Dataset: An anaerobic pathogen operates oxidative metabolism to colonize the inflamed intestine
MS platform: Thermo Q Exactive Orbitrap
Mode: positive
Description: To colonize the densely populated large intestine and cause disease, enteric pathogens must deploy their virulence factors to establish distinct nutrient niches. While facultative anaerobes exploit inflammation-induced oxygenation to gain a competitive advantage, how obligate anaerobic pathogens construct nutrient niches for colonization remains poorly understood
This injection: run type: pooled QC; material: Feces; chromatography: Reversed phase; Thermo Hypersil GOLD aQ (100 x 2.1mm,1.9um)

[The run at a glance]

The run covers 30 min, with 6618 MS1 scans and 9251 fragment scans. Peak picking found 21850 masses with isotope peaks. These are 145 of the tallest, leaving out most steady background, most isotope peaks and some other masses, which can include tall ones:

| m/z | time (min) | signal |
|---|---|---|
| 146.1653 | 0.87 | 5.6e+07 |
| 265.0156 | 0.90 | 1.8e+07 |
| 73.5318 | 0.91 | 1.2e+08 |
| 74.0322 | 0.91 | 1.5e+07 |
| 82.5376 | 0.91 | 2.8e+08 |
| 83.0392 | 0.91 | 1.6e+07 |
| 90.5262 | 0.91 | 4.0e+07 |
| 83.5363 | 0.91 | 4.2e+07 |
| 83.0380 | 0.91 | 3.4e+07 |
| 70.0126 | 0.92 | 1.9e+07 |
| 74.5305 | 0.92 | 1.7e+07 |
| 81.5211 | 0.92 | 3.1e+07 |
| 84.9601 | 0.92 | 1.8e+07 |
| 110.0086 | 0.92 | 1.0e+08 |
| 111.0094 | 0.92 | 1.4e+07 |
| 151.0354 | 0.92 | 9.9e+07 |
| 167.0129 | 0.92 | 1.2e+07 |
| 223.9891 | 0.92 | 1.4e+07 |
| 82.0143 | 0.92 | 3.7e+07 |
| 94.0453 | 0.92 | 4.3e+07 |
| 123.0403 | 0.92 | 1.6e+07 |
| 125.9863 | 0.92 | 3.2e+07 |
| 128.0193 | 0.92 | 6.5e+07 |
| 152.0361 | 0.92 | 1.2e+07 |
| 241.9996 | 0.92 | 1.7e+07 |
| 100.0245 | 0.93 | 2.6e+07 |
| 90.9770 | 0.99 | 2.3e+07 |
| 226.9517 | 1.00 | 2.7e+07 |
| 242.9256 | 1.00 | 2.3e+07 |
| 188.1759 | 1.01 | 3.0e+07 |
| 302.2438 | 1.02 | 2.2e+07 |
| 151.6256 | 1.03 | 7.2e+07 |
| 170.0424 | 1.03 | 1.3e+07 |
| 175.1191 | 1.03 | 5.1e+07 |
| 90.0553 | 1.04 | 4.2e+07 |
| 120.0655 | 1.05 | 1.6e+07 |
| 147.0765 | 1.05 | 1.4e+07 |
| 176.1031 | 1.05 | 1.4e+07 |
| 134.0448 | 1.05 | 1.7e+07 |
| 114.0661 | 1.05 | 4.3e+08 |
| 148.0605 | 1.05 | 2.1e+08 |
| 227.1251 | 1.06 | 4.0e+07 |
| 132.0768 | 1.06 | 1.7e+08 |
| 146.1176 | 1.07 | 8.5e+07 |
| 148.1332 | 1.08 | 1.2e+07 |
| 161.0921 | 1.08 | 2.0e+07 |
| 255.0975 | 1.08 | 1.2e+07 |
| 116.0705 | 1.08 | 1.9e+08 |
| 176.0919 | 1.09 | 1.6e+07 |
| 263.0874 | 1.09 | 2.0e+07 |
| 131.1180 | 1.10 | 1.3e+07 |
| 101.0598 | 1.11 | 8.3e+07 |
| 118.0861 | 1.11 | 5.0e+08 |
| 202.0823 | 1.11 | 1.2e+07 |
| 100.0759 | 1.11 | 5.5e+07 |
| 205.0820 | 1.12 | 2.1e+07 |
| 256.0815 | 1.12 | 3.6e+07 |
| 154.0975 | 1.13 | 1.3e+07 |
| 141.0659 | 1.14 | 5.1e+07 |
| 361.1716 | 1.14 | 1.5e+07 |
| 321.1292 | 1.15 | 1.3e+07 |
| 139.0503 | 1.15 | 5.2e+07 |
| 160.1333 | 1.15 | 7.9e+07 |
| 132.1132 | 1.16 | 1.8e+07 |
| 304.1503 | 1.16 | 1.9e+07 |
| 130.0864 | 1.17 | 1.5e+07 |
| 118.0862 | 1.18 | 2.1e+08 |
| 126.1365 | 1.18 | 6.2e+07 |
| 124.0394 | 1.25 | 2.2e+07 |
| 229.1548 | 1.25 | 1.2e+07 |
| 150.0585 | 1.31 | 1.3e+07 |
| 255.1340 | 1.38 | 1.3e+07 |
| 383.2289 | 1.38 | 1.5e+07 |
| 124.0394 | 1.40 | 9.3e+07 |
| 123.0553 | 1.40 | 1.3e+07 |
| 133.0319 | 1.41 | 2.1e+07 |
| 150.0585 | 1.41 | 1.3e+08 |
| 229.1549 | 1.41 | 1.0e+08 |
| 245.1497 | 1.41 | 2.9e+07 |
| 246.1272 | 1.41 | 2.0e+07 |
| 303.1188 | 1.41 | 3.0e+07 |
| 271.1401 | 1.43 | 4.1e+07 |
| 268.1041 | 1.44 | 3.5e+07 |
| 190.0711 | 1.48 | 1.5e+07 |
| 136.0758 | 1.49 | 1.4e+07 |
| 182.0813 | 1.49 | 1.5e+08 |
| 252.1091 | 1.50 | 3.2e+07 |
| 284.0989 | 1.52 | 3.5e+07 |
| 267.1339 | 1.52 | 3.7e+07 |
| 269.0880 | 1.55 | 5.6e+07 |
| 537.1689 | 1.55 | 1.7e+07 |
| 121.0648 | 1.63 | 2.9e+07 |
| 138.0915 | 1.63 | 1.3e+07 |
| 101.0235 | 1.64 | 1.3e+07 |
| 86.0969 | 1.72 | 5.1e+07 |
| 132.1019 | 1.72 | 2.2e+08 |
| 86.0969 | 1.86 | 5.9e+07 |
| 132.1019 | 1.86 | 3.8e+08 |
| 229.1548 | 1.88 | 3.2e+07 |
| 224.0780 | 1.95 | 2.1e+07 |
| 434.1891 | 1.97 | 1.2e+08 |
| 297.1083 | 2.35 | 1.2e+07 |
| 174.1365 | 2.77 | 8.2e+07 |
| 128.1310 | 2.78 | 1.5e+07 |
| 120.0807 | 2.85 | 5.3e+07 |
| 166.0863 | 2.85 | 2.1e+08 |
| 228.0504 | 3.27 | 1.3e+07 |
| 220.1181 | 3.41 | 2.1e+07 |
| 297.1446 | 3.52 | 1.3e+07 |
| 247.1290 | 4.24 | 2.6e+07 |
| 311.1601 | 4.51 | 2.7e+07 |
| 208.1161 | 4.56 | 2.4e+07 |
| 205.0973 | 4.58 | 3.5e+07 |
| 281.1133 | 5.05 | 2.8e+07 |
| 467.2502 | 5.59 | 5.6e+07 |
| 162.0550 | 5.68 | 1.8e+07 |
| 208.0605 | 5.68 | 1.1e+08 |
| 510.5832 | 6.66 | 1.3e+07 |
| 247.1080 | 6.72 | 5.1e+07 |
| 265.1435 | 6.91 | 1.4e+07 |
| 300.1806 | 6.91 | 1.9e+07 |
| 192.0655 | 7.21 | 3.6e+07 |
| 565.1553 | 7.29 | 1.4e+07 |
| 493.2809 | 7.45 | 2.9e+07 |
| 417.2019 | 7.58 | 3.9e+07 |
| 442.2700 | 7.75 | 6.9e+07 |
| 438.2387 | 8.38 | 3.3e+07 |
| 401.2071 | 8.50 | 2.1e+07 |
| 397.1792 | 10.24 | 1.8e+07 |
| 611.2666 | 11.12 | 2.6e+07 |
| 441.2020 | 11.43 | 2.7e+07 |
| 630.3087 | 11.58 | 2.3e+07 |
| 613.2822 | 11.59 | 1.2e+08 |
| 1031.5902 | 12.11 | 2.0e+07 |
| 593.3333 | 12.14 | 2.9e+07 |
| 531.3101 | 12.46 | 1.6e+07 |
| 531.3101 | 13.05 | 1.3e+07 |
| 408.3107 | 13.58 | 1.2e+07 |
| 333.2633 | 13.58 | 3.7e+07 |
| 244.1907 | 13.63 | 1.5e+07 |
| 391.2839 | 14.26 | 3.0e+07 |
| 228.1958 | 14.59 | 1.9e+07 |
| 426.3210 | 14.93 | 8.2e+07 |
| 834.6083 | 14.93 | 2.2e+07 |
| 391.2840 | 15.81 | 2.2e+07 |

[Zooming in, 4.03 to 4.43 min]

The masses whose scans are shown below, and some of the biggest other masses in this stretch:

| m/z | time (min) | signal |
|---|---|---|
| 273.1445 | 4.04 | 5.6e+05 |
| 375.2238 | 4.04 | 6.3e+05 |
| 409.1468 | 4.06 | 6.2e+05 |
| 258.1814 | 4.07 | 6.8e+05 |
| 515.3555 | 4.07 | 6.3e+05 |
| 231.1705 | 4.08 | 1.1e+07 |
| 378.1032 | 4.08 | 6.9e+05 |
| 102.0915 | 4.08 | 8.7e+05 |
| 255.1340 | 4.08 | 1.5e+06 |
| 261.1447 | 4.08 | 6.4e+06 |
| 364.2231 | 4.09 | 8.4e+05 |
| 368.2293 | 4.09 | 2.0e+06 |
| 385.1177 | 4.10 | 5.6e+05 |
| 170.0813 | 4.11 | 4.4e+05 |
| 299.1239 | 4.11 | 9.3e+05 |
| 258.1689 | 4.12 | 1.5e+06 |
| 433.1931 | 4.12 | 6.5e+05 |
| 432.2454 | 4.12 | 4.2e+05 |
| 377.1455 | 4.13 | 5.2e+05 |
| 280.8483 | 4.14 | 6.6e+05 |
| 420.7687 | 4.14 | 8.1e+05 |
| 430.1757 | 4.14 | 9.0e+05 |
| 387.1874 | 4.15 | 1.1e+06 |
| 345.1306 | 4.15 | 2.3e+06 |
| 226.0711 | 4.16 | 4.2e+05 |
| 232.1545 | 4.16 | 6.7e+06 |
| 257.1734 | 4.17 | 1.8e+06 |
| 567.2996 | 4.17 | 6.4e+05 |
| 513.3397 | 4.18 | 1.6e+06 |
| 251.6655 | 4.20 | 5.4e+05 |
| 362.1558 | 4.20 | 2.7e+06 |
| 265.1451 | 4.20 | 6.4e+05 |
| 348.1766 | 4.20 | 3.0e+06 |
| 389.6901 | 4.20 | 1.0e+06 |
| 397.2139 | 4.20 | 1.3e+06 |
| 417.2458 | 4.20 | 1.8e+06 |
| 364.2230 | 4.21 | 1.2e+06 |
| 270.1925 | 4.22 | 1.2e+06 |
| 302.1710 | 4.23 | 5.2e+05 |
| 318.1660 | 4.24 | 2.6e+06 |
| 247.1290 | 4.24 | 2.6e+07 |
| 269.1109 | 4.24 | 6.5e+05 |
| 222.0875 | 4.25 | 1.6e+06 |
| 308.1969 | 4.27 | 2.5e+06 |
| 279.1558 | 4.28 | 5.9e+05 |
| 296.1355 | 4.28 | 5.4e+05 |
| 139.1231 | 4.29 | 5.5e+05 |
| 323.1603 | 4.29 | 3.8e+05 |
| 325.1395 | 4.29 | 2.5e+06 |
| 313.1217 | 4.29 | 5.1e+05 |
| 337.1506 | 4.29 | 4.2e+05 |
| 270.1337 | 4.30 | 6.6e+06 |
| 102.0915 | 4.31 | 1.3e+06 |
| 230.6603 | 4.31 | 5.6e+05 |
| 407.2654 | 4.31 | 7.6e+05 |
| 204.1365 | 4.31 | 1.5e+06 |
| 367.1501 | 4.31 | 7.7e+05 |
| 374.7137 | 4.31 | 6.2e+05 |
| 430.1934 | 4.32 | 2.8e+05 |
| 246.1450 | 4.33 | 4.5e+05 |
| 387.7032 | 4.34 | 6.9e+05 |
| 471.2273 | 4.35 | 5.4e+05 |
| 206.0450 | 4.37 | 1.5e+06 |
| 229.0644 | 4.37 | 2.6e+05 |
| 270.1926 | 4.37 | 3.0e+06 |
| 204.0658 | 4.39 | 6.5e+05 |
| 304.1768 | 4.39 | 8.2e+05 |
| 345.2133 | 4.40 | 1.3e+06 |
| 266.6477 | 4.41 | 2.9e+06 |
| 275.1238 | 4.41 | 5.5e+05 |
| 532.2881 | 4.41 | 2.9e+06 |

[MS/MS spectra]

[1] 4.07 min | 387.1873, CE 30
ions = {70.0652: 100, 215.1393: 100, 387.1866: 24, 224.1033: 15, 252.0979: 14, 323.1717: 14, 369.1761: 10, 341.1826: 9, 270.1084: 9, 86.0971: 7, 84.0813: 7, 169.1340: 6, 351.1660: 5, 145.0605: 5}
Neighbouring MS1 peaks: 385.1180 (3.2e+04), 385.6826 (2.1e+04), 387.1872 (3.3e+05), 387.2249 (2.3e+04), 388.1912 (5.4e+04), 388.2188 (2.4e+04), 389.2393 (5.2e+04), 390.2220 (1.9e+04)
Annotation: C16H27N4O7+; most likely C16H26N4O7 as [M+H]+. No structure assigned. Confidence 0.99. Class: Polypeptides.
Candidates for C16H26N4O7 [M+H]+, with the chance of each:
- CC(C)C(NC(=O)C1CCCN1C(=O)CNC(=O)C(N)CC(=O)O)C(=O)O (in silico): 0.19
- none of these: 0.81
Peaks:
- 70.0652: C4H8N+
- 84.0813: C5H10N+
- 86.0971: C5H12N+
- 145.0605: C5H9N2O3+
- 169.1340: C9H17N2O+
- 215.1393: C10H19N2O3+
- 224.1033: C10H14N3O3+
- 252.0979: C11H14N3O4+
- 270.1084: C11H16N3O5+
- 323.1717: C15H23N4O4+ (CH2O2 + H2O lost)
- 341.1826: C15H25N4O5+ (CH2O2 lost)
- 351.1660: C16H23N4O5+ (2 H2O lost)
- 369.1761: C16H25N4O6+ (H2O lost)
- 387.1866: C16H27N4O7+ (precursor)

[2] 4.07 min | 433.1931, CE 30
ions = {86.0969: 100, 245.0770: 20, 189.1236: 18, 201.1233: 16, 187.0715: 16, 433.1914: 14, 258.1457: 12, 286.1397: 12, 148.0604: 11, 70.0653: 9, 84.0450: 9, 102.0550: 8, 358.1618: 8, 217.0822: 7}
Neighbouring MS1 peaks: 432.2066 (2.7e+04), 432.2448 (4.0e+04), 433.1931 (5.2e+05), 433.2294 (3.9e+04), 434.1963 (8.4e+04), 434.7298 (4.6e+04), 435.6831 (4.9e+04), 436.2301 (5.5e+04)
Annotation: C17H29N4O9+; most likely C17H28N4O9 as [M+H]+. No structure assigned. Confidence 0.96. Class: Polypeptides.
Peaks:
- 70.0653: C4H8N+
- 84.0450: C4H6NO+
- 86.0969: C5H12N+
- 102.0550: C4H8NO2+
- 148.0604: C5H10NO4+
- 187.0715: C7H11N2O4+
- 189.1236: C8H17N2O3+
- 201.1233: C9H17N2O3+
- 217.0822: C8H13N2O5+
- 245.0770: C9H13N2O6+
- 258.1457: C11H20N3O4+
- 286.1397: C12H20N3O5+
- 358.1618: C15H24N3O7+ (C2H5NO2 lost)
- 433.1914: C17H29N4O9+ (precursor)

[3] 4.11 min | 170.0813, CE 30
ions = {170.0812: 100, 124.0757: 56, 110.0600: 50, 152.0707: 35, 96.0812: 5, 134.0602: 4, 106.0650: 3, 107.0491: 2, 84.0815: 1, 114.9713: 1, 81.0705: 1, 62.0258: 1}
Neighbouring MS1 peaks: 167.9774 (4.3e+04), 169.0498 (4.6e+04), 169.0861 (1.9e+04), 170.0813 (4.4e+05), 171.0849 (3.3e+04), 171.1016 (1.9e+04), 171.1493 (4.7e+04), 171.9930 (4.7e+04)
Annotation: The ion is C8H12NO3+. Confidence 1.00.
Peaks:
- 96.0812: C6H10N+ (C2H2O3 lost)
- 106.0650: C7H8N+ (CH2O2 + H2O lost)
- 110.0600: C6H8NO+ (C2H4O2 lost)
- 124.0757: C7H10NO+ (CH2O2 lost)
- 134.0602: C8H8NO+ (2 H2O lost)
- 152.0707: C8H10NO2+ (H2O lost)
- 170.0812: C8H12NO3+ (precursor)

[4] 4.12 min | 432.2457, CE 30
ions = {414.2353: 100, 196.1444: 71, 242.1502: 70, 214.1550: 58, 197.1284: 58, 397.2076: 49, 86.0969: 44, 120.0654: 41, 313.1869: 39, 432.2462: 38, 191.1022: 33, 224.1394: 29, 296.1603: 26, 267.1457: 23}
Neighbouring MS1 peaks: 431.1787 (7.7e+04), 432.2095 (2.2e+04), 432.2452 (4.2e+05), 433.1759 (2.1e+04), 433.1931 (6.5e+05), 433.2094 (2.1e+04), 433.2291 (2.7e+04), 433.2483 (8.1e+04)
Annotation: C18H34N5O7+; most likely C18H33N5O7 as [M+H]+. No structure assigned. Confidence 0.96.
Candidates for C18H33N5O7 [M+H]+, with the chance of each:
- CC(C)CC(NC(=O)C(N)CCC(N)=O)C(=O)NC(C)C(=O)NC(C(=O)O)C(C)O (in silico): 0.13
- CCC(C)C(NC(=O)C(N)CCC(N)=O)C(=O)NC(C)C(=O)NC(C(=O)O)C(C)O (in silico): 0.04
- none of these: 0.83
Peaks:
- 86.0969: C5H12N+
- 120.0654: C4H10NO3+
- 191.1022: C7H15N2O4+
- 196.1444: C10H18N3O+
- 197.1284: C10H17N2O2+
- 214.1550: C10H20N3O2+
- 224.1394: C11H18N3O2+
- 242.1502: C11H20N3O3+
- 267.1457: C12H19N4O3+
- 296.1603: C14H22N3O4+
- 313.1869: C14H25N4O4+
- 397.2076: C18H29N4O6+ (H2O + NH3 lost)
- 414.2353: C18H32N5O6+ (H2O lost)
- 432.2462: C18H34N5O7+ (precursor)

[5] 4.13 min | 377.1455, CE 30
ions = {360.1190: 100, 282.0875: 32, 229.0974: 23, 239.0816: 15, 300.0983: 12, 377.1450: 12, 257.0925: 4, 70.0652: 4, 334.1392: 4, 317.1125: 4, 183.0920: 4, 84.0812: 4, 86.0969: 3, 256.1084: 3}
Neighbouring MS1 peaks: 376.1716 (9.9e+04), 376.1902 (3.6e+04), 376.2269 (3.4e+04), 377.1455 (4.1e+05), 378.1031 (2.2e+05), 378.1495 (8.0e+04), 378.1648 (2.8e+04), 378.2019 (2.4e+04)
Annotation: The ion is C17H21N4O6+. Confidence 1.00. Class: Indoles and derivatives.
Peaks:
- 70.0652: C4H8N+
- 229.0974: C13H13N2O2+
- 239.0816: C14H11N2O2+
- 257.0925: C14H13N2O3+
- 282.0875: C15H12N3O3+
- 300.0983: C15H14N3O4+ (C2H7NO2 lost)
- 334.1392: C16H20N3O5+ (HNCO lost)
- 360.1190: C17H18N3O6+ (NH3 lost)
- 377.1450: C17H21N4O6+ (precursor)

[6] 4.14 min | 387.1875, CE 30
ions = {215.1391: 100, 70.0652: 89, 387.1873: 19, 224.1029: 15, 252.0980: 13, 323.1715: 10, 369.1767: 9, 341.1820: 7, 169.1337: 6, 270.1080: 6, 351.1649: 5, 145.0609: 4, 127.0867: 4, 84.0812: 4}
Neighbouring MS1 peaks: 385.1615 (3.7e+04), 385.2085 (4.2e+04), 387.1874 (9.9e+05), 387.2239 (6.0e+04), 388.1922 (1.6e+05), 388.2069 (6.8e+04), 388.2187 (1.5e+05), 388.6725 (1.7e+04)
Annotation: C16H27N4O7+; most likely C16H26N4O7 as [M+H]+. No structure assigned. Confidence 0.99. Class: Polypeptides.
Candidates for C16H26N4O7 [M+H]+, with the chance of each:
- CC(C)C(NC(=O)C1CCCN1C(=O)CNC(=O)C(N)CC(=O)O)C(=O)O (in silico): 0.19
- none of these: 0.81
Peaks:
- 70.0652: C4H8N+
- 127.0867: C6H11N2O+
- 145.0609: C5H9N2O3+
- 169.1337: C9H17N2O+
- 215.1391: C10H19N2O3+
- 224.1029: C10H14N3O3+
- 252.0980: C11H14N3O4+
- 270.1080: C11H16N3O5+
- 323.1715: C15H23N4O4+ (CH2O2 + H2O lost)
- 341.1820: C15H25N4O5+ (CH2O2 lost)
- 369.1767: C16H25N4O6+ (H2O lost)
- 387.1873: C16H27N4O7+ (precursor)

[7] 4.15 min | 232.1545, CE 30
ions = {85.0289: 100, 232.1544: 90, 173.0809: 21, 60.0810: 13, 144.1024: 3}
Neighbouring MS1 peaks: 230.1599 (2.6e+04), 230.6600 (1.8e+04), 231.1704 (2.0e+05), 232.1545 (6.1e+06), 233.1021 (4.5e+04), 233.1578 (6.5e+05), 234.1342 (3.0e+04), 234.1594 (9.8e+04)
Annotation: CAR 4:0, C11H22NO4, [M]+ (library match). Compound class: acylcarnitine.
Peaks:
- 60.0810: C3H10N+
- 85.0289: C4H5O2+
- 144.1024: C7H14NO2+ (C4H8O2 lost)
- 173.0809: C8H13O4+ (C3H9N lost)
- 232.1544: C11H22NO4+ (precursor)

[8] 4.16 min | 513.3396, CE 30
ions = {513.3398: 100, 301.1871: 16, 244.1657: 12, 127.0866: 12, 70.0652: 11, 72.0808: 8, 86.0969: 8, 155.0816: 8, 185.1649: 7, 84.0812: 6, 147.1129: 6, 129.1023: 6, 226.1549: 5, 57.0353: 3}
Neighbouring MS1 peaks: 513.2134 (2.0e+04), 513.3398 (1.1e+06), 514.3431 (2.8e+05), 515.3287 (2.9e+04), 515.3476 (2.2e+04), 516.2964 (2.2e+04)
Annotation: C24H45N6O6+; most likely C24H44N6O6 as [M+H]+. No structure assigned. Confidence 0.95. Class: Polypeptides.
Peaks:
- 70.0652: C4H8N+
- 72.0808: C4H10N+
- 84.0812: C5H10N+
- 86.0969: C5H12N+
- 127.0866: C6H11N2O+
- 129.1023: C6H13N2O+
- 147.1129: C6H15N2O2+
- 155.0816: C7H11N2O2+
- 185.1649: C10H21N2O+
- 226.1549: C11H20N3O2+
- 244.1657: C11H22N3O3+
- 301.1871: C13H25N4O4+
- 513.3398: C24H45N6O6+ (precursor)

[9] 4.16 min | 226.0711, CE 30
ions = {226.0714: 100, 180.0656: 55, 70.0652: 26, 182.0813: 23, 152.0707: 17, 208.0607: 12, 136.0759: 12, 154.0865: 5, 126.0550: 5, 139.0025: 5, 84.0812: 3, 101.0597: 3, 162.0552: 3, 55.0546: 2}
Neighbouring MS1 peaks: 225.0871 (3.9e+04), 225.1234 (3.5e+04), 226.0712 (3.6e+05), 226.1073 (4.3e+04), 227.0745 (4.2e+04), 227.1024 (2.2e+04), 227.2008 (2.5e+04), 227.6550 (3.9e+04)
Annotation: C10H12NO5+; most likely C10H11NO5 as [M+H]+. No structure assigned. Confidence 0.79.
Peaks:
- 55.0546: C4H7+
- 70.0652: C4H8N+
- 101.0597: C5H9O2+
- 126.0550: C6H8NO2+
- 136.0759: C8H10NO+ (C2H2O4 lost)
- 152.0707: C8H10NO2+ (C2H2O3 lost)
- 154.0865: C8H12NO2+ (C2O3 lost)
- 162.0552: C9H8NO2+ (CH2O2 + H2O lost)
- 180.0656: C9H10NO3+ (CH2O2 lost)
- 182.0813: C9H12NO3+ (CO2 lost)
- 208.0607: C10H10NO4+ (H2O lost)
- 226.0714: C10H12NO5+ (precursor)

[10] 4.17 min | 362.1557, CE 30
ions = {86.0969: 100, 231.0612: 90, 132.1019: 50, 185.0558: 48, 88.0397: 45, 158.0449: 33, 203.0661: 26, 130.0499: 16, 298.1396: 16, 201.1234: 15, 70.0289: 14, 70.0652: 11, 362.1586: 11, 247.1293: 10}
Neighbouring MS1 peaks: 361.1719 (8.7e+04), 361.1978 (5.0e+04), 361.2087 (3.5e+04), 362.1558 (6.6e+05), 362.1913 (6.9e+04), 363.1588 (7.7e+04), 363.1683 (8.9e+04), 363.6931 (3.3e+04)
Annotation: C14H24N3O8+; most likely C14H23N3O8 as [M+H]+. No structure assigned. Confidence 0.99.
Candidates for C14H23N3O8 [M+H]+, with the chance of each:
- Asp-Asp-Ile, CCC(C)C(NC(=O)C(CC(=O)O)NC(=O)C(N)CC(=O)O)C(=O)O: 0.12
- Asp-Asp-Leu, CC(C)CC(NC(=O)C(CC(=O)O)NC(=O)C(N)CC(=O)O)C(=O)O: 0.11
- none of these: 0.77
Peaks:
- 70.0289: C3H4NO+
- 70.0652: C4H8N+
- 86.0969: C5H12N+
- 88.0397: C3H6NO2+
- 130.0499: C5H8NO3+
- 132.1019: C6H14NO2+
- 158.0449: C6H8NO4+
- 185.0558: C7H9N2O4+
- 201.1234: C9H17N2O3+
- 203.0661: C7H11N2O5+
- 231.0612: C8H11N2O6+
- 247.1293: C10H19N2O5+
- 298.1396: C13H20N3O5+ (CH2O2 + H2O lost)
- 362.1586: C14H24N3O8+ (precursor)

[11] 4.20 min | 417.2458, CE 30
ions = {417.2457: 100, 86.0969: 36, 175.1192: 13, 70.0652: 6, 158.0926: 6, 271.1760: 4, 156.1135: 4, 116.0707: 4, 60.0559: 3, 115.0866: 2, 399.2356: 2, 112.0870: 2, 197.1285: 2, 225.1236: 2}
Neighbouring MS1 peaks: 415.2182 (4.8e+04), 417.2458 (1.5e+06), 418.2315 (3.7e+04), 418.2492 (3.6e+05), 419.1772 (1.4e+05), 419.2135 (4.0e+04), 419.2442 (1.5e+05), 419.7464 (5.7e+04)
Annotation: C17H33N6O6+; most likely C17H32N6O6 as [M+H]+. No structure assigned. Confidence 1.00. Class: Polypeptides.
Peaks:
- 70.0652: C4H8N+
- 86.0969: C5H12N+
- 112.0870: C5H10N3+
- 115.0866: C5H11N2O+
- 116.0707: C5H10NO2+
- 156.1135: C7H14N3O+
- 158.0926: C6H12N3O2+
- 175.1192: C6H15N4O2+
- 197.1285: C10H17N2O2+
- 225.1236: C11H17N2O3+
- 271.1760: C12H23N4O3+
- 399.2356: C17H31N6O5+ (H2O lost)
- 417.2457: C17H33N6O6+ (precursor)

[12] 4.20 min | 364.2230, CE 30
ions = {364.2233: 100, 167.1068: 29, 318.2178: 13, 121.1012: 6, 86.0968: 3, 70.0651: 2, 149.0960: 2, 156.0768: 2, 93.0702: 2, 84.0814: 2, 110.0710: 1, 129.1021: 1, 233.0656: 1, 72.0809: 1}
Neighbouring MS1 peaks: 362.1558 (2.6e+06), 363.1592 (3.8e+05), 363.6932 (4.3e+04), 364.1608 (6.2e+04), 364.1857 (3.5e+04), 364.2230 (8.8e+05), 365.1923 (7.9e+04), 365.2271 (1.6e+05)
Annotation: Ion formula probably C19H30N3O4+. Confidence 0.82.
Peaks:
- 70.0651: C4H8N+
- 84.0814: C5H10N+
- 86.0968: C5H12N+
- 93.0702: C7H9+
- 110.0710: C5H8N3+
- 121.1012: C9H13+
- 129.1021: C6H13N2O+
- 149.0960: C10H13O+
- 156.0768: C6H10N3O2+
- 167.1068: C10H15O2+
- 318.2178: C18H28N3O2+ (CH2O2 lost)
- 364.2233: C19H30N3O4+ (precursor)

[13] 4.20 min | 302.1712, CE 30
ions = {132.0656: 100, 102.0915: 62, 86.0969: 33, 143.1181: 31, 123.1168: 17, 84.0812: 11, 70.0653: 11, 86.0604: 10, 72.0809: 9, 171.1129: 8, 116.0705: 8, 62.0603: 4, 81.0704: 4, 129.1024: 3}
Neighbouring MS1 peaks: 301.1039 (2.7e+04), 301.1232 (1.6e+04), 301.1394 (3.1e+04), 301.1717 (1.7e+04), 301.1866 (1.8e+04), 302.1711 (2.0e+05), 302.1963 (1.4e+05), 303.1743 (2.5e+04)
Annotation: The ion is C13H24N3O5+. Confidence 1.00. Class: Carboxylic acids and derivatives. Possibly formed in the source.
Peaks:
- 70.0653: C4H8N+
- 72.0809: C4H10N+
- 84.0812: C5H10N+
- 86.0604: C4H8NO+
- 86.0969: C5H12N+
- 102.0915: C5H12NO+
- 116.0705: C5H10NO2+
- 123.1168: C9H15+
- 132.0656: C5H10NO3+
- 143.1181: C7H15N2O+
- 171.1129: C8H15N2O2+

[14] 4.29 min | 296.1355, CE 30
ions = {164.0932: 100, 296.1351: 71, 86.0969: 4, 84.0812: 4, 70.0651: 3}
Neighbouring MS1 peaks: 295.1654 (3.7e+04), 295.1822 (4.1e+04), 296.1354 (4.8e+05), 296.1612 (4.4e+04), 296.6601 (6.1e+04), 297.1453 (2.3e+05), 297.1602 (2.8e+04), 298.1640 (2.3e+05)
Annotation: Tentatively N6,N6-Dimethyladenosine, CN(C)c1ncnc2c1ncn2C1OC(CO)C(O)C1O (C12H17N5O4, [M+H]+). Confidence 0.57. Class: Purine nucleosides.
Candidates for C12H17N5O4 [M+H]+, with the chance of each:
- N6,N6-Dimethyladenosine, CN(C)c1ncnc2c1ncn2C1OC(CO)C(O)C1O: 0.57
- none of these: 0.43
Peaks:
- 86.0969: C5H12N+
- 164.0932: C7H10N5+
- 296.1351: C12H18N5O4+ (precursor)

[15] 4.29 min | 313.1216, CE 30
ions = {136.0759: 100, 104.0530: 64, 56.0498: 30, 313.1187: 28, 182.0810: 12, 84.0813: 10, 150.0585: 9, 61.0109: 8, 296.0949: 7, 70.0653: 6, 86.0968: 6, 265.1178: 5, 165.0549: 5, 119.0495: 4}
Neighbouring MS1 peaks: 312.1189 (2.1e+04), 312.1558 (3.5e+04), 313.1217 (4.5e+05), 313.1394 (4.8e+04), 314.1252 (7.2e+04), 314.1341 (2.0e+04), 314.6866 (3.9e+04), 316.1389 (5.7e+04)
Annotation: Likely Methionyl-tyrosine, CSCCC(N)C(=O)NC(Cc1ccc(O)cc1)C(=O)O or a close isomer (C14H20N2O4S, [M+H]+). Confidence 0.75. Class: Carboxylic acids and derivatives.
Peaks:
- 56.0498: C3H6N+
- 61.0109: C2H5S+
- 70.0653: C4H8N+
- 84.0813: C5H10N+
- 86.0968: C5H12N+
- 104.0530: C4H10NS+
- 136.0759: C8H10NO+
- 150.0585: C5H12NO2S+
- 165.0549: C9H9O3+
- 182.0810: C9H12NO3+
- 265.1178: C13H17N2O4+ (CH4S lost)
- 296.0949: C14H18NO4S+ (NH3 lost)
- 313.1187: C14H21N2O4S+ (precursor)

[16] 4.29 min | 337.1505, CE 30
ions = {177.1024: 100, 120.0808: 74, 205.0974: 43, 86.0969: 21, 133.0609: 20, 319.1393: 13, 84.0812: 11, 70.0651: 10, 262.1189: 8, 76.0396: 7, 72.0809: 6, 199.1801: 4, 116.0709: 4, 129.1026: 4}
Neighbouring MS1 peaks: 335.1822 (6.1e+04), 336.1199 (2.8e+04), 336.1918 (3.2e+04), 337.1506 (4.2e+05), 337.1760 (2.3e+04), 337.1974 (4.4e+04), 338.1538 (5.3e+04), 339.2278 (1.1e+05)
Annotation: Tentatively NCC(=O)NC(Cc1ccccc1)C(=O)NCC(=O)NCC(=O)O or a related isomer (C15H20N4O5, [M+H]+). Confidence 0.51. Class: Polypeptides.
Peaks:
- 70.0651: C4H8N+
- 72.0809: C4H10N+
- 76.0396: C2H6NO2+
- 84.0812: C5H10N+
- 86.0969: C5H12N+
- 116.0709: C5H10NO2+
- 120.0808: C8H10N+
- 133.0609: C4H9N2O3+
- 177.1024: C10H13N2O+
- 205.0974: C11H13N2O2+
- 262.1189: C13H16N3O3+ (C2H5NO2 lost)
- 319.1393: C15H19N4O4+ (H2O lost)

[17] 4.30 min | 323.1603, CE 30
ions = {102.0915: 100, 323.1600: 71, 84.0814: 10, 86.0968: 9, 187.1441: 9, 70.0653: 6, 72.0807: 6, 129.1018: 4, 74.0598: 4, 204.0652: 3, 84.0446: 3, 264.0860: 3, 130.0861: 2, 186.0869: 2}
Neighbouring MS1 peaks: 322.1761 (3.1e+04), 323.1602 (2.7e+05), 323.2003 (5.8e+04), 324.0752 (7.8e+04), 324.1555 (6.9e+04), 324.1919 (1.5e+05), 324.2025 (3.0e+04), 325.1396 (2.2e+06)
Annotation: Ion formula probably C16H23N2O5+. Confidence 0.90.
Peaks:
- 70.0653: C4H8N+
- 72.0807: C4H10N+
- 84.0814: C5H10N+
- 86.0968: C5H12N+
- 102.0915: C5H12NO+
- 187.1441: C9H19N2O2+
- 323.1600: C16H23N2O5+ (precursor)

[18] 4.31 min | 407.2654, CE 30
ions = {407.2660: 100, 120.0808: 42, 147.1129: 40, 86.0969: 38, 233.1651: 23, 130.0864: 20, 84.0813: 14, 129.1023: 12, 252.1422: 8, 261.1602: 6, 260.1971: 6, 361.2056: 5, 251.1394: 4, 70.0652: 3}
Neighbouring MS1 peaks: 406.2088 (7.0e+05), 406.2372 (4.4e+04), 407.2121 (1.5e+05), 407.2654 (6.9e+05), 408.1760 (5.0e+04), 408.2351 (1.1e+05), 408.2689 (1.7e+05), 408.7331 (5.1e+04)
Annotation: Tentatively phenylalanylleucyllysine, CC(C)CC(NC(=O)C(N)Cc1ccccc1)C(=O)NC(CCCCN)C(=O)O or a related isomer (C21H34N4O4, [M+H]+). Confidence 0.65. Class: Polypeptides.
Peaks:
- 70.0652: C4H8N+
- 84.0813: C5H10N+
- 86.0969: C5H12N+
- 120.0808: C8H10N+
- 129.1023: C6H13N2O+
- 130.0864: C6H12NO2+
- 147.1129: C6H15N2O2+
- 233.1651: C14H21N2O+
- 251.1394: C13H19N2O3+
- 260.1971: C12H26N3O3+
- 261.1602: C15H21N2O2+
- 407.2660: C21H35N4O4+ (precursor)

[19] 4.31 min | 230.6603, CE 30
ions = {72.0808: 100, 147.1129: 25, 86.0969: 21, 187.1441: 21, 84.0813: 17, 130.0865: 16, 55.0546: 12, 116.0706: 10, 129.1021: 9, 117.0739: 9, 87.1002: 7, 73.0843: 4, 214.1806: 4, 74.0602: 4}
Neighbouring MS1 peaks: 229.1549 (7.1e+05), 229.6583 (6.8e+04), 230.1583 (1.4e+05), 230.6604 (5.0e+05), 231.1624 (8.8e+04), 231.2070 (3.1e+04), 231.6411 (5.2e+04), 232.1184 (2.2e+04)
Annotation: No confident formula. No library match.

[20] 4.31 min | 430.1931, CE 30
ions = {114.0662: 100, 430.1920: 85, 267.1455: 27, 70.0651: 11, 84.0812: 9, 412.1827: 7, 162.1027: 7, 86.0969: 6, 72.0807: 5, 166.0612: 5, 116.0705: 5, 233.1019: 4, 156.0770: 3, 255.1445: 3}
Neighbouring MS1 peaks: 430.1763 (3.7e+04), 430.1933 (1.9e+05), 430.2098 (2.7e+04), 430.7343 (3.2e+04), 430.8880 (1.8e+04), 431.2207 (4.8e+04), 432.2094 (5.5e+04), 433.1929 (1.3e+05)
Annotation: Ion formula probably C17H28N5O8+. This spectrum alone may not be enough to confirm it. Confidence 0.75.
Peaks:
- 70.0651: C4H8N+
- 72.0807: C4H10N+
- 84.0812: C5H10N+
- 86.0969: C5H12N+
- 114.0662: C4H8N3O+
- 162.1027: C9H12N3+
- 166.0612: C7H8N3O2+
- 233.1019: C10H17O6+
- 267.1455: C12H19N4O3+
- 412.1827: C17H26N5O7+ (H2O lost)
- 430.1920: C17H28N5O8+ (precursor)

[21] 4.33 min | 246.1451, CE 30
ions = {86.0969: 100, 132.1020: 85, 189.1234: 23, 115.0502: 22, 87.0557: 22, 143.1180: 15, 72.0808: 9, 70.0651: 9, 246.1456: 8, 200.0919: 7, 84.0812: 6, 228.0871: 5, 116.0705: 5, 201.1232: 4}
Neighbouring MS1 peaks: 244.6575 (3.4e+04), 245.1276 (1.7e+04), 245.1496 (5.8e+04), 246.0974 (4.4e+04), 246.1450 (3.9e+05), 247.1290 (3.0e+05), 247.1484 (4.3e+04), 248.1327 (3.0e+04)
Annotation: Tentatively Gly-Gly-Leu, CC(C)CC(NC(=O)CNC(=O)CN)C(=O)O or a related isomer (C10H19N3O4, [M+H]+). Confidence 0.60. Class: Carboxylic acids and derivatives.
Peaks:
- 70.0651: C4H8N+
- 72.0808: C4H10N+
- 84.0812: C5H10N+
- 86.0969: C5H12N+
- 87.0557: C3H7N2O+
- 115.0502: C4H7N2O2+
- 116.0705: C5H10NO2+
- 132.1020: C6H14NO2+
- 143.1180: C7H15N2O+
- 189.1234: C8H17N2O3+ (C2H3NO lost)
- 200.0919: C9H14NO4+ (CH6N2 lost)
- 201.1232: C9H17N2O3+ (CH3NO lost)
- 246.1456: C10H20N3O4+ (precursor)

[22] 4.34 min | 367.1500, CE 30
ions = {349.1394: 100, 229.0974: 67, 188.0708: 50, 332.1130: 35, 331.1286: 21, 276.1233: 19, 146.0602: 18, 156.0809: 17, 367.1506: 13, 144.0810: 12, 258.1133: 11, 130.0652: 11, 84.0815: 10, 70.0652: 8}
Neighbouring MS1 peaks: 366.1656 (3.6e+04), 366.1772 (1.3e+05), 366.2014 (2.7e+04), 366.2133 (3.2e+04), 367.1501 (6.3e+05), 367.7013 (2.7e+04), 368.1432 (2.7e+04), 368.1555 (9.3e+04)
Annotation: Likely 1-beta-D-Glucopyranosyl-L-tryptophan, NC(Cc1cn(C2OC(CO)C(O)C(O)C2O)c2ccccc12)C(=O)O or a close isomer (C17H22N2O7, [M+H]+). Confidence 0.84.
Peaks:
- 70.0652: C4H8N+
- 84.0815: C5H10N+
- 130.0652: C9H8N+
- 144.0810: C10H10N+
- 146.0602: C9H8NO+
- 156.0809: C11H10N+
- 188.0708: C11H10NO2+
- 229.0974: C13H13N2O2+
- 258.1133: C15H16NO3+
- 276.1233: C15H18NO4+ (C2H5NO3 lost)
- 331.1286: C17H19N2O5+ (2 H2O lost)
- 332.1130: C17H18NO6+ (H2O + NH3 lost)
- 349.1394: C17H21N2O6+ (H2O lost)
- 367.1506: C17H23N2O7+ (precursor)

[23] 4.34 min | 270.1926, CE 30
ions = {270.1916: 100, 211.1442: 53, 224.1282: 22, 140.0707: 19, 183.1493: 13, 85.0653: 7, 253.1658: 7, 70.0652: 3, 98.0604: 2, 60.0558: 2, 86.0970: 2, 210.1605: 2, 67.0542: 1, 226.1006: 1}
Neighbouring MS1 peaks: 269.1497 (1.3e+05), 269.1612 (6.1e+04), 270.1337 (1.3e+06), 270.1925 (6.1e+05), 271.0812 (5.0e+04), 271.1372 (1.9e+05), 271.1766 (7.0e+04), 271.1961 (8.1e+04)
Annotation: Tentatively cyclo(L-Leu-Arg), CC(C)CC1NC(=O)C(CCCNC(=N)N)NC1=O or a related isomer (C12H23N5O2, [M+H]+). Confidence 0.52. Class: Carboxylic acids and derivatives. The spectrum may be mixed.
Candidates for C12H23N5O2 [M+H]+, with the chance of each:
- cyclo(L-Leu-Arg), CC(C)CC1NC(=O)C(CCCNC(=N)N)NC1=O: 0.41
- CCC(C)C1NC(=O)C(CCCNC(=N)N)NC1=O (in silico): 0.05
- none of these: 0.54
Peaks:
- 70.0652: C4H8N+
- 85.0653: C5H9O+
- 140.0707: C7H10NO2+
- 183.1493: C10H19N2O+ (C2H5N3O lost)
- 211.1442: C11H19N2O2+ (CH5N3 lost)
- 253.1658: C12H21N4O2+ (NH3 lost)
- 270.1916: C12H24N5O2+ (precursor)

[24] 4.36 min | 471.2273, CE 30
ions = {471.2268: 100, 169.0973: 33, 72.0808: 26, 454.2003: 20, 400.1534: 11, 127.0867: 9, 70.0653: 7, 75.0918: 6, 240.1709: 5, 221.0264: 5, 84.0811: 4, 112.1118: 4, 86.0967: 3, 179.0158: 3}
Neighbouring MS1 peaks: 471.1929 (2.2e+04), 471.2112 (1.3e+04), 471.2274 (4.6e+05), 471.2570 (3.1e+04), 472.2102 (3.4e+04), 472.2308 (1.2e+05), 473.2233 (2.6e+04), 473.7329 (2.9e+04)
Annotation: Mass differences fit NH3 to 454.2003. Small ions: 169.0973 C8H13N2O2+, 127.0867 C6H11N2O+, 112.1118 C7H14N+, 86.0967 C5H12N+, 84.0811 C5H10N+, 75.0918 C3H11N2+, 72.0808 C4H10N+, 70.0653 C4H8N+. Tentative formulas, best first: C21H35N4O6S+ 0.50; C29H31N2O4+ 0.48. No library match.

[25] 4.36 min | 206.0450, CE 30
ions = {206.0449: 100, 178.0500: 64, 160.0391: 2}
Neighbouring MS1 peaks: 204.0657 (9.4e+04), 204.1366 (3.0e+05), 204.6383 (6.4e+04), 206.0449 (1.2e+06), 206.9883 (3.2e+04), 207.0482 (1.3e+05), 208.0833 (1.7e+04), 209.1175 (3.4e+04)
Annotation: Tentatively xanthurenic acid, O=C(O)c1cc(O)c2cccc(O)c2n1 or a related isomer (C10H7NO4, [M+H]+). Confidence 0.50.
Candidates for C10H7NO4 [M+H]+, with the chance of each:
- xanthurenic acid, O=C(O)c1cc(O)c2cccc(O)c2n1: 0.17
- 6-hydroxykynurenic acid, O=C(O)c1cc(=O)c2cc(O)ccc2[nH]1: 0.05
- none of these: 0.78
Peaks:
- 178.0500: C9H8NO3+ (CO lost)
- 206.0449: C10H8NO4+ (precursor)

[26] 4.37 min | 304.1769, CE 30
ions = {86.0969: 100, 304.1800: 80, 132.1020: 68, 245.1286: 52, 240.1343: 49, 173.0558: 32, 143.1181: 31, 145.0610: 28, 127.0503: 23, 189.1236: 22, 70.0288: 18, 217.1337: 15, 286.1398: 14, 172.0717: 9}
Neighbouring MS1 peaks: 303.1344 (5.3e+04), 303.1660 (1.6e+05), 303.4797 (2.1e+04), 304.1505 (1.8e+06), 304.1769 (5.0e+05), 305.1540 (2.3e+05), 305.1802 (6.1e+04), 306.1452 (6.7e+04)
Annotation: Small ions: 143.1181 C7H15N2O+, 132.1020 C6H14NO2+, 127.0503 C5H7N2O2+, 86.0969 C5H12N+, 70.0288 C3H4NO+. Tentative formulas, best first: C15H22N5O2+ 0.10. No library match. The spectrum may be mixed.

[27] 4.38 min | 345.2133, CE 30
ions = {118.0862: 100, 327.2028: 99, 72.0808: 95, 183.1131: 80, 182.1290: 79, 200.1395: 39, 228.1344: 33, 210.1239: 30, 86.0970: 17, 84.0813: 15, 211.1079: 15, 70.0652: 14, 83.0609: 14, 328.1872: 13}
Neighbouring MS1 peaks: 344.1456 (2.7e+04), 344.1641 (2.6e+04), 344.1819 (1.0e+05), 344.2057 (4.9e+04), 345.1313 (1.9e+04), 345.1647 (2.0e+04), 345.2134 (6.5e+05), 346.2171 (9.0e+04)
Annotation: Tentatively Gln-Val-Val, CC(C)C(NC(=O)C(NC(=O)C(N)CCC(N)=O)C(C)C)C(=O)O or a related isomer (C15H28N4O5, [M+H]+). Confidence 0.51.
Candidates for C15H28N4O5 [M+H]+, with the chance of each:
- Gln-Val-Val, CC(C)C(NC(=O)C(NC(=O)C(N)CCC(N)=O)C(C)C)C(=O)O: 0.39
- none of these: 0.61
Peaks:
- 70.0652: C4H8N+
- 72.0808: C4H10N+
- 83.0609: C4H7N2+
- 84.0813: C5H10N+
- 86.0970: C5H12N+
- 118.0862: C5H12NO2+
- 182.1290: C9H16N3O+
- 183.1131: C9H15N2O2+
- 200.1395: C9H18N3O2+
- 210.1239: C10H16N3O2+
- 211.1079: C10H15N2O3+
- 228.1344: C10H18N3O3+
- 327.2028: C15H27N4O4+ (H2O lost)
- 328.1872: C15H26N3O5+ (NH3 lost)

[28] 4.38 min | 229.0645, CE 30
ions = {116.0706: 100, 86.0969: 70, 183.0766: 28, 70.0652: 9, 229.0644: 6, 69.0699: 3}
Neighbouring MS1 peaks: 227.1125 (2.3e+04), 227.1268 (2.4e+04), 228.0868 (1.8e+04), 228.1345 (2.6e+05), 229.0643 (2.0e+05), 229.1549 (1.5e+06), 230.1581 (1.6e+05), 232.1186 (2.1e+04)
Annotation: Tentative formulas, best first: C9H13N2O3S+ 0.77. If right, neutral C9H12N2O3S, [M+H]+. If C9H13N2O3S+: assigned ions: 183.0766 C8H11N2O3+, 116.0706 C5H10NO2+, 70.0652 C4H8N+. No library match. The spectrum may be mixed.

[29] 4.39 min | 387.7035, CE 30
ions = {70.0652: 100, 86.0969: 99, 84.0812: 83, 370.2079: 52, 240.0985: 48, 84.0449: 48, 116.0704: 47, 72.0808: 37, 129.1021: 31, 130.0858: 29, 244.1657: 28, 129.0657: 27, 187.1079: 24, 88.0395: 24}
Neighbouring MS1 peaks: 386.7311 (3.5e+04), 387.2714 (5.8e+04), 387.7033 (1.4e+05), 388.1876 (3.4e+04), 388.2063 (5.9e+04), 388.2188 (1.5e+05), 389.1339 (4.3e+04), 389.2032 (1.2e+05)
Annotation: Small ions: 129.1021 C6H13N2O+, 129.0657 C5H9N2O2+, 116.0704 C5H10NO2+, 88.0395 C3H6NO2+, 86.0969 C5H12N+, 84.0812 C5H10N+, 84.0449 C4H6NO+, 72.0808 C4H10N+, 70.0652 C4H8N+. No confident formula. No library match. The spectrum may be mixed.

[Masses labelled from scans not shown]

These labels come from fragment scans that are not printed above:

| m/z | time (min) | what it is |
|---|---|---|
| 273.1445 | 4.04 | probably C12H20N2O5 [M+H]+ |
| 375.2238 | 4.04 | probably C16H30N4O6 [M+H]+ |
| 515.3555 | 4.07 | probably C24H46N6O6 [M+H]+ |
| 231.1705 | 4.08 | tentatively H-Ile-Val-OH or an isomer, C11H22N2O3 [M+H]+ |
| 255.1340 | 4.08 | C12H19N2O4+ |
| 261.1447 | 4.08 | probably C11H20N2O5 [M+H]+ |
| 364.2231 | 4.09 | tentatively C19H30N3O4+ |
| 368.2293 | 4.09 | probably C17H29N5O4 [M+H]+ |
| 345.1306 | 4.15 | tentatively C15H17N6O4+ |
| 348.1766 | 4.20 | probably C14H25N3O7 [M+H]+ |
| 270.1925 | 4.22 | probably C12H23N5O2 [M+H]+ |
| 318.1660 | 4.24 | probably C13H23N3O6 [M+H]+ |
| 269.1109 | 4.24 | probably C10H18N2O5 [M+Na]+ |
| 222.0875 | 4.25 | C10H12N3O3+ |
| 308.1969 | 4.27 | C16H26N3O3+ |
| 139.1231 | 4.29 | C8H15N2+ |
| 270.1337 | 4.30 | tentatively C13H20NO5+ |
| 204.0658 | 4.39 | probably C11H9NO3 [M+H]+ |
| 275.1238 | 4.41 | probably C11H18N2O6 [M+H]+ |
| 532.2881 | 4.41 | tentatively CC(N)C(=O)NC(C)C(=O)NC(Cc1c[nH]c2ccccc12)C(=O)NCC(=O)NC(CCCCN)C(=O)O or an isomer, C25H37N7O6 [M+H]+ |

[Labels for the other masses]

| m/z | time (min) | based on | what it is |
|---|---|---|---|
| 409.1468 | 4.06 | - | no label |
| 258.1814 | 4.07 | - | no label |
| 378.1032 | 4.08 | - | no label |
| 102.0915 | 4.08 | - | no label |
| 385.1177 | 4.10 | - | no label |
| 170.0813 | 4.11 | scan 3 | C8H12NO3+ |
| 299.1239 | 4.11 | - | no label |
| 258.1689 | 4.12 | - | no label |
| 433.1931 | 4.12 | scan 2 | probably C17H28N4O9 [M+H]+ |
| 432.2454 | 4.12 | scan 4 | probably C18H33N5O7 [M+H]+ |
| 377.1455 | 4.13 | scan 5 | C17H21N4O6+ |
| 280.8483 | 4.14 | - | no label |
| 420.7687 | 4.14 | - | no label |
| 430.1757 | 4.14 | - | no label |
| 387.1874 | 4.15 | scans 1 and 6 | probably C16H26N4O7 [M+H]+ |
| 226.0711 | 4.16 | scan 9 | probably C10H11NO5 [M+H]+ |
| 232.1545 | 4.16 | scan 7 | putatively CAR 4:0, C11H22NO4 [M]+ |
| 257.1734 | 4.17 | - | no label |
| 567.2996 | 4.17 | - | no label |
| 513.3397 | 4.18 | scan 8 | probably C24H44N6O6 [M+H]+ |
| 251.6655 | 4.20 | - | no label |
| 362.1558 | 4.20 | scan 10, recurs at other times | probably C14H23N3O8 [M+H]+ (perhaps background, or a peak's tail) |
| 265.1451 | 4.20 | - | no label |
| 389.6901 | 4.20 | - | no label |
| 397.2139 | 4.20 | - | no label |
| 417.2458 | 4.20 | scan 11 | probably C17H32N6O6 [M+H]+ |
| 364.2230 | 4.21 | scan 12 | tentatively C19H30N3O4+ |
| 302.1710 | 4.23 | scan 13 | C13H24N3O5+ |
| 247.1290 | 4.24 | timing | probably [M+H]+ of the molecule that gives 269.1109 (C10H18N2O5) |
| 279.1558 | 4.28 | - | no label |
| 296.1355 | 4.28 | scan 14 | tentatively N6,N6-Dimethyladenosine, C12H17N5O4 [M+H]+ |
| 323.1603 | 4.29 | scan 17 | tentatively C16H23N2O5+ |
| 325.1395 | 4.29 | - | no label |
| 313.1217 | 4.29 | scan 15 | likely Methionyl-tyrosine or an isomer, C14H20N2O4S [M+H]+ |
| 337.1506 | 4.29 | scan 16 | tentatively NCC(=O)NC(Cc1ccccc1)C(=O)NCC(=O)NCC(=O)O or an isomer, C15H20N4O5 [M+H]+ |
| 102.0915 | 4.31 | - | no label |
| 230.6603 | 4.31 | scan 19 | no label |
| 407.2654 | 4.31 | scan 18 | tentatively phenylalanylleucyllysine or an isomer, C21H34N4O4 [M+H]+ |
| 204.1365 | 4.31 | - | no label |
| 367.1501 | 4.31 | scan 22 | likely 1-beta-D-Glucopyranosyl-L-tryptophan or an isomer, C17H22N2O7 [M+H]+ |
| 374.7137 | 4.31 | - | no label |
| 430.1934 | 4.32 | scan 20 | tentatively C17H28N5O8+ |
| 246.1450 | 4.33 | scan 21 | tentatively Gly-Gly-Leu or an isomer, C10H19N3O4 [M+H]+ |
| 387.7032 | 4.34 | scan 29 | no label |
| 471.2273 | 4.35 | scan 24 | no label |
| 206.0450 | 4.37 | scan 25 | tentatively xanthurenic acid or an isomer, C10H7NO4 [M+H]+ |
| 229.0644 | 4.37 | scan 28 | no label |
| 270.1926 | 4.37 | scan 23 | tentatively cyclo(L-Leu-Arg) or an isomer, C12H23N5O2 [M+H]+ (the spectrum may be mixed) |
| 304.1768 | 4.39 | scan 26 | no label |
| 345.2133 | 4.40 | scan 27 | tentatively Gln-Val-Val or an isomer, C15H28N4O5 [M+H]+ |
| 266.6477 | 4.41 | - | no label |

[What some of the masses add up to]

- At 4.24 min, 2 masses probably come from one molecule, C10H18N2O5: 269.1109 [M+Na]+ and 247.1290 [M+H]+.